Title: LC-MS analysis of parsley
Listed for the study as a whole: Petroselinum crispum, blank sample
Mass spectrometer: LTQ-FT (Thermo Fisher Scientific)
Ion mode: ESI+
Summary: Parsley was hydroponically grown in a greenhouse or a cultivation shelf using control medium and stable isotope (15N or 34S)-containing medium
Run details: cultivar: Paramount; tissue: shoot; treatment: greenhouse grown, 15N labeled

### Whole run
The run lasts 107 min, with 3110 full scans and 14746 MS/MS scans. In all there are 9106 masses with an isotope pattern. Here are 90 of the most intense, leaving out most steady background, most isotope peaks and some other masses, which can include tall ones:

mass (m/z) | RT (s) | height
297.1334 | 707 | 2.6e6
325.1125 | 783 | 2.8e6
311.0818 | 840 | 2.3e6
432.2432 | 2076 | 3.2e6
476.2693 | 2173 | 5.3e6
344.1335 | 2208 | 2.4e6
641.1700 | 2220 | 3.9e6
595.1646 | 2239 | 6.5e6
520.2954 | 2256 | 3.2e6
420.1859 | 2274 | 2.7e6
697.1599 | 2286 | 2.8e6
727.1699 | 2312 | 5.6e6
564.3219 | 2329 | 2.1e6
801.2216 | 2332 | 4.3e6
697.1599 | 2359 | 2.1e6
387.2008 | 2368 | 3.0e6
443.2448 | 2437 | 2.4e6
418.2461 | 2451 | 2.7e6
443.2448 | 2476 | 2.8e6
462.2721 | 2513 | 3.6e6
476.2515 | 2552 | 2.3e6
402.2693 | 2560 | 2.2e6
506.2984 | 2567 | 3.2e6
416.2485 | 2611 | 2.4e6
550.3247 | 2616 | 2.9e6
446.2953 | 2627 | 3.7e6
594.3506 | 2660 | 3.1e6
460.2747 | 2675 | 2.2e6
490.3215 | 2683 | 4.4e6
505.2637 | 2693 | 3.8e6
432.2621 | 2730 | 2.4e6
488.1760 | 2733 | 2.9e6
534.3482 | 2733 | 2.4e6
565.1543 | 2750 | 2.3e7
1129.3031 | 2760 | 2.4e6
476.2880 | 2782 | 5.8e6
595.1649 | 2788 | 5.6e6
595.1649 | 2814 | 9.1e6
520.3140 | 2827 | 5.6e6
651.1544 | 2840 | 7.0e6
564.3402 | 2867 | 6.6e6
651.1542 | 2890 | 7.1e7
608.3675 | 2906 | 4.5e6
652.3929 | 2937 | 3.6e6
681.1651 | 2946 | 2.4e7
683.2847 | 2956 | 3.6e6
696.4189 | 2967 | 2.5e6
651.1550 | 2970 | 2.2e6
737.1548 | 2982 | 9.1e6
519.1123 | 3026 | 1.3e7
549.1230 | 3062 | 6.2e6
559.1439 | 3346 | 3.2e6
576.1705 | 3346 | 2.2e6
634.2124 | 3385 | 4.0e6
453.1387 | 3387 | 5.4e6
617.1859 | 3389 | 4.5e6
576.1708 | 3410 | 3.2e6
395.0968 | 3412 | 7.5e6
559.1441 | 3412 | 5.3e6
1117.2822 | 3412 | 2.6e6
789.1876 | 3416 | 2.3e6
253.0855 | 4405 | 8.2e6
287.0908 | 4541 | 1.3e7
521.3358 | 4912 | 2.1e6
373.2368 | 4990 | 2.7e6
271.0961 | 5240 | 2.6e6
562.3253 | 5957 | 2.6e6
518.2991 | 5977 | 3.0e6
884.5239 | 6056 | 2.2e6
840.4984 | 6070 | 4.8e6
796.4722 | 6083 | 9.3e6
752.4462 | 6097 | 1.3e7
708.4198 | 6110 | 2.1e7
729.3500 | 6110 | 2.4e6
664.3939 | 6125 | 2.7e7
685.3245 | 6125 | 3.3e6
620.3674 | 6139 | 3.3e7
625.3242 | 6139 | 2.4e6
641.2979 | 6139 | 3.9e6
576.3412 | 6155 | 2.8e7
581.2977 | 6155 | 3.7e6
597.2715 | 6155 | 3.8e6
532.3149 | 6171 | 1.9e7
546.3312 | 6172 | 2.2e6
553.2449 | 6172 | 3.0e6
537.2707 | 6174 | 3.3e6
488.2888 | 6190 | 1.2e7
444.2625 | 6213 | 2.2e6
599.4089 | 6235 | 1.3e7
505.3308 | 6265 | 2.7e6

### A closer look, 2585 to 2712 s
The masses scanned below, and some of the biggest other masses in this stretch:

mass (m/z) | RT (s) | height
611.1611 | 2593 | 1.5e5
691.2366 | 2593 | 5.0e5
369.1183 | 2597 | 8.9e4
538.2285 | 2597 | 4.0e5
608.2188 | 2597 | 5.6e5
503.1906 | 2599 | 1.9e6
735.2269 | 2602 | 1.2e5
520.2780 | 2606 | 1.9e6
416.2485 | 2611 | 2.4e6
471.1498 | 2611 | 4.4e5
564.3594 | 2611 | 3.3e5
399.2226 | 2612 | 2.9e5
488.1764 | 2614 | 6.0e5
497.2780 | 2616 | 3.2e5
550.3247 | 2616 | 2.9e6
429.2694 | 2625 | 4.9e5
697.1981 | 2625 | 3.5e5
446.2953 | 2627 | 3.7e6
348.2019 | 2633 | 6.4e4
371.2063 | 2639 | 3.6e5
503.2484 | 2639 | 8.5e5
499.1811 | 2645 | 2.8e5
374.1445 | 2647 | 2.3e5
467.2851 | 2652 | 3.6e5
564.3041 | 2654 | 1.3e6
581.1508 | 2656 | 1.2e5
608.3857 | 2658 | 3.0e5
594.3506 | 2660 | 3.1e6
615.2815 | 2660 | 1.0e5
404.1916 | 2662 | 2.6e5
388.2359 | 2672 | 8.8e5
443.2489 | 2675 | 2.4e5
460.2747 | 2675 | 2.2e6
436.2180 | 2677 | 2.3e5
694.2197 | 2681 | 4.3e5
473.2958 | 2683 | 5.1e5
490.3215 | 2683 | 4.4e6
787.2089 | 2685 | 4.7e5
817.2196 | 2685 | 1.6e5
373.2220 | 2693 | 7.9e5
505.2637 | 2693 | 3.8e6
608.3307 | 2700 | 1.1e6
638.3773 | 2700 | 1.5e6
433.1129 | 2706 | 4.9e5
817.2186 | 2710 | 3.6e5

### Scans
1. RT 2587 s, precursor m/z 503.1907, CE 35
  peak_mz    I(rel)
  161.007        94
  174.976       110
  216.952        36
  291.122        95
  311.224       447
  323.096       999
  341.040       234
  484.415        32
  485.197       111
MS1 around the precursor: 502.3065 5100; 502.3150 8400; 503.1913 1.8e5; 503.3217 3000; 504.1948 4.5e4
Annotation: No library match. Ranked ion formulas (unconfirmed): C25H31F3KN2O3+ 0.21.

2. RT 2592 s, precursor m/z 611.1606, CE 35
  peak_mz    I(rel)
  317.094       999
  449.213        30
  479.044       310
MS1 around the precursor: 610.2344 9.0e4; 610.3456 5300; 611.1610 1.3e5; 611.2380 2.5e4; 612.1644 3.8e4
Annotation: Best ion formula, uncertain: C27H31O16+. This scan alone may not settle the call.

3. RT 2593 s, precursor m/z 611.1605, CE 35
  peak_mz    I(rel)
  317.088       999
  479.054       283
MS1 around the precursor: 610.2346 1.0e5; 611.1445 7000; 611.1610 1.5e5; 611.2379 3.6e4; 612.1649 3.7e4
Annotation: Best ion formula, uncertain: C27H31O16+. This scan alone may not settle the call.
Annotated peaks:
- 317.088 = C13H17O9+

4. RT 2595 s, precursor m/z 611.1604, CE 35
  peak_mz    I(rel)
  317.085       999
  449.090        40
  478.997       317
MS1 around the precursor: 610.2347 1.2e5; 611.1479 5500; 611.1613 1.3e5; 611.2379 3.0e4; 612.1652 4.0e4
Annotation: Best ion formula, uncertain: C27H31O16+.

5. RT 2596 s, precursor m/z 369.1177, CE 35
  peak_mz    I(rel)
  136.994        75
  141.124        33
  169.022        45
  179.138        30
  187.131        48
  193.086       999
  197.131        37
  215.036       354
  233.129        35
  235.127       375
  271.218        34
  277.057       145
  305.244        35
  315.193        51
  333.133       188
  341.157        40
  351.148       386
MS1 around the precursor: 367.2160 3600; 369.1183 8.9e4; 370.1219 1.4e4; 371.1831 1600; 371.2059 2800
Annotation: Best ion formula, uncertain: C17H21O9+. Much of the strong signal is not assigned to this ion.

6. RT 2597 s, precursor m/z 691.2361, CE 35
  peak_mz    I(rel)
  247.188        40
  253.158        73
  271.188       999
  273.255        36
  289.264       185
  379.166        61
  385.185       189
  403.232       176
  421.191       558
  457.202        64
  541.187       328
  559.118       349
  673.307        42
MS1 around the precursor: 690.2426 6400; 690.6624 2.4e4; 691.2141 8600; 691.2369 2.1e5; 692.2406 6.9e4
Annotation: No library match. Formula: undetermined.

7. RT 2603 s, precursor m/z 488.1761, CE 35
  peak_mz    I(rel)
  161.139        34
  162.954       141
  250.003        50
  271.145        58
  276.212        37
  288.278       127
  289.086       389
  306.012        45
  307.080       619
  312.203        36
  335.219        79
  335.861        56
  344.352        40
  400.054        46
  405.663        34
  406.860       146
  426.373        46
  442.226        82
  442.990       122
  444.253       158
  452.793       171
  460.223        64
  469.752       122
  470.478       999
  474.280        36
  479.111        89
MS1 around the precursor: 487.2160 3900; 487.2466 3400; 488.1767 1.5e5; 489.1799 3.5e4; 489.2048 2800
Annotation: Best ion formula, uncertain: C21H30NO12+. Much of the strong signal is not assigned to this ion.

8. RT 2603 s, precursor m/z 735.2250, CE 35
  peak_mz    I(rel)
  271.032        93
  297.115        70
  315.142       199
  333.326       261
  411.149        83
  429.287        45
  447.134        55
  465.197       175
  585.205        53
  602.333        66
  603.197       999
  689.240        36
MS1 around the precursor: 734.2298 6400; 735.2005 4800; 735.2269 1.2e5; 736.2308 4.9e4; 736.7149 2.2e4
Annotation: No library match. Ranked ion formulas (unconfirmed): C25H45N4O17P2+ 0.86. The first would be C25H44N4O17P2 as [M+H]+.

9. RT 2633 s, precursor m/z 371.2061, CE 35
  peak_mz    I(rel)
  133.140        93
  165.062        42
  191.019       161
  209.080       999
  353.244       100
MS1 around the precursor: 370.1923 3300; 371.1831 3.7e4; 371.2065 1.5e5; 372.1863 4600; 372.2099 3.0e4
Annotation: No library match. Ranked ion formulas (unconfirmed): C19H31O7+ 0.26.

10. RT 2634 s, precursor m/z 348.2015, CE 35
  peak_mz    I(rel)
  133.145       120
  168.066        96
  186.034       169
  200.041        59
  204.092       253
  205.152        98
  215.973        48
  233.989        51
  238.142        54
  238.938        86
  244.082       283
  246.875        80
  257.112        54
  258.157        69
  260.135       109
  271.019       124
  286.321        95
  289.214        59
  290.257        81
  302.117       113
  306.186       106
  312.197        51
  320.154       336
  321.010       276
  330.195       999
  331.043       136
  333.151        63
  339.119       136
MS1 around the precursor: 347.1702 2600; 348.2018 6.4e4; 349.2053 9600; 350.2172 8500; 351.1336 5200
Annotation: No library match. Formula: undetermined.

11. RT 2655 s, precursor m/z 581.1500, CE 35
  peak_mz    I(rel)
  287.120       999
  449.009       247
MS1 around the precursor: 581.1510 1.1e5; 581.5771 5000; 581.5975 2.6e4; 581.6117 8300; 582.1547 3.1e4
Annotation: Best ion formula, uncertain: C26H29O15+. This scan alone may not settle the call. Much of the strong signal is not assigned to this ion.

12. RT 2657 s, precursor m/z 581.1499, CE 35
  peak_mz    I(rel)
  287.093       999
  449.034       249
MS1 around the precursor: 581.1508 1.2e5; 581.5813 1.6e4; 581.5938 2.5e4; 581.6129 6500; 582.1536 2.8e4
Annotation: Best ion formula, uncertain: C26H29O15+. This scan alone may not settle the call.

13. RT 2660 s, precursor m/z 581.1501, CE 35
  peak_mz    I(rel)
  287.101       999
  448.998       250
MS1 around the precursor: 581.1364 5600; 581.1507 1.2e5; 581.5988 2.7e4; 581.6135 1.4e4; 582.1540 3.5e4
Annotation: Best ion formula, uncertain: C26H29O15+. This scan alone may not settle the call. Much of the strong signal is not assigned to this ion.

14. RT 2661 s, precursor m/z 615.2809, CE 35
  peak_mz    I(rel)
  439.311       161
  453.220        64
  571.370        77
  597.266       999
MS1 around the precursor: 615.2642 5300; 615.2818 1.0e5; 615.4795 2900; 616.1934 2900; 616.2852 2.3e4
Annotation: Best formula C37H40ClFN2O3 as [M+H]+; not identified further.
Annotated peaks:
- 597.266 = C37H39ClFN2O2+ loss of H2O

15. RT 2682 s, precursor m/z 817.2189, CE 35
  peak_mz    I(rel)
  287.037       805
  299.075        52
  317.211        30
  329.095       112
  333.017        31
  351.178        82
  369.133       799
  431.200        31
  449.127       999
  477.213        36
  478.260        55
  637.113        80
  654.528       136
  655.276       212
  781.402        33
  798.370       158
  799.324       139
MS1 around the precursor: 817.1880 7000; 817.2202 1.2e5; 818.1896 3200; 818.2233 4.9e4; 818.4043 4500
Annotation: Best ion formula, uncertain: C38H41O20+. This scan alone may not settle the call.
Annotated peaks:
- 299.075 = C13H15O8+
- 329.095 = C25H13O+
- 369.133 = C21H21O6+
- 449.127 = C18H25O13+

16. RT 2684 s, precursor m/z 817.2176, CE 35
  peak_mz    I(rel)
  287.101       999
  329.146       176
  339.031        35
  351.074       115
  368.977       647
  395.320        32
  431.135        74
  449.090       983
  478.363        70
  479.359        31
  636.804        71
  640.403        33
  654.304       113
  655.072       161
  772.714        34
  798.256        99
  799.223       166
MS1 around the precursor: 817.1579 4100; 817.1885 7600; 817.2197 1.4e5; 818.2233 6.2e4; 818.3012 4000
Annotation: Best ion formula, uncertain: C38H41O20+. This scan alone may not settle the call.

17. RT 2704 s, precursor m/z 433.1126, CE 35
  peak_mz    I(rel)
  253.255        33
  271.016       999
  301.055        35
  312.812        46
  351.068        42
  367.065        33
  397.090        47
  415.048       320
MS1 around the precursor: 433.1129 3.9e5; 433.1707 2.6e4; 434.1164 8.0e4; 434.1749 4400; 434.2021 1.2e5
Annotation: Best ion formula, uncertain: C21H21O10+. This scan alone may not settle the call. Much of the strong signal is not assigned to this ion.

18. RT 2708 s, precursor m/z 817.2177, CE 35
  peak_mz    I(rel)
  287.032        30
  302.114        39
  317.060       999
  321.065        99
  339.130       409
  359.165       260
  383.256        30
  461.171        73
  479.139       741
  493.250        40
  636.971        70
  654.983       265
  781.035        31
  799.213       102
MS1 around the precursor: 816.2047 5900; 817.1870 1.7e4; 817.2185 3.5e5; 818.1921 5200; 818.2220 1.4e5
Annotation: Best ion formula, uncertain: C38H41O20+.
Annotated peaks:
- 321.065 = C8H17O13+
- 339.130 = C13H23O10+
- 359.165 = C24H23O3+
- 479.139 = C19H27O14+

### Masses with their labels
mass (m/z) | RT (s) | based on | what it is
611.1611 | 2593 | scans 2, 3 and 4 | tentatively C27H31O16+
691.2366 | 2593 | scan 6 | unassigned
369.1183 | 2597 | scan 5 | tentatively C17H21O9+ (the spectrum may be mixed)
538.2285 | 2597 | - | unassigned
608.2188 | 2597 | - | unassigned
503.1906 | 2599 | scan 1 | unassigned
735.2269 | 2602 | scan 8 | unassigned
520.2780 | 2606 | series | likely a PEG-type polymer or detergent, in a series 44.026 Da apart in neutral mass
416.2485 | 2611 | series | likely a PEG-type polymer or detergent, in a series 44.026 Da apart in neutral mass
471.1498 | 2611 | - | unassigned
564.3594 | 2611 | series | likely a PEG-type polymer or detergent, in a series 44.026 Da apart in neutral mass
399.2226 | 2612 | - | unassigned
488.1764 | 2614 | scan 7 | tentatively C21H30NO12+ (the spectrum may be mixed)
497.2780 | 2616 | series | likely a PEG-type polymer or detergent, in a series 44.026 Da apart in neutral mass
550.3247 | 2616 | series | likely a PEG-type polymer or detergent, in a series 44.026 Da apart in neutral mass
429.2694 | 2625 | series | likely a PEG-type polymer or detergent, in a series 44.026 Da apart in neutral mass
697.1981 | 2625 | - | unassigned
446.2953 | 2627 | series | likely a PEG-type polymer or detergent, in a series 44.026 Da apart in neutral mass
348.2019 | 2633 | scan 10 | unassigned
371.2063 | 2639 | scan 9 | unassigned
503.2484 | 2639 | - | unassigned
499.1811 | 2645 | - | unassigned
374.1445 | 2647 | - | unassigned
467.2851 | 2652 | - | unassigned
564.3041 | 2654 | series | likely a PEG-type polymer or detergent, in a series 44.026 Da apart in neutral mass
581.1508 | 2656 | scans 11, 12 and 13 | tentatively C26H29O15+ (the spectrum may be mixed)
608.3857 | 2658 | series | likely a PEG-type polymer or detergent, in a series 44.026 Da apart in neutral mass
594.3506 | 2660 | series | likely a PEG-type polymer or detergent, in a series 44.026 Da apart in neutral mass
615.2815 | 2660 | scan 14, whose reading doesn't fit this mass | likely a PEG-type polymer or detergent, in a series 44.026 Da apart in neutral mass
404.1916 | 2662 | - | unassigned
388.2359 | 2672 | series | likely a PEG-type polymer or detergent, in a series 44.026 Da apart in neutral mass
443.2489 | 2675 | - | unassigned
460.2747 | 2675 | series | likely a PEG-type polymer or detergent, in a series 44.026 Da apart in neutral mass
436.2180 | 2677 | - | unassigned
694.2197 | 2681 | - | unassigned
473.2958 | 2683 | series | likely a PEG-type polymer or detergent, in a series 44.026 Da apart in neutral mass
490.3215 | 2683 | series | likely a PEG-type polymer or detergent, in a series 44.026 Da apart in neutral mass
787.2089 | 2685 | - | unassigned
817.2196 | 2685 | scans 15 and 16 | tentatively C38H41O20+
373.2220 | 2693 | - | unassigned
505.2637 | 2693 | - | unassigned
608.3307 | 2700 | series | likely a PEG-type polymer or detergent, in a series 44.026 Da apart in neutral mass
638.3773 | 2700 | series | likely a PEG-type polymer or detergent, in a series 44.026 Da apart in neutral mass
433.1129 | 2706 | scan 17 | tentatively C21H21O10+ (the spectrum may be mixed)
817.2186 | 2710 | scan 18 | tentatively C38H41O20+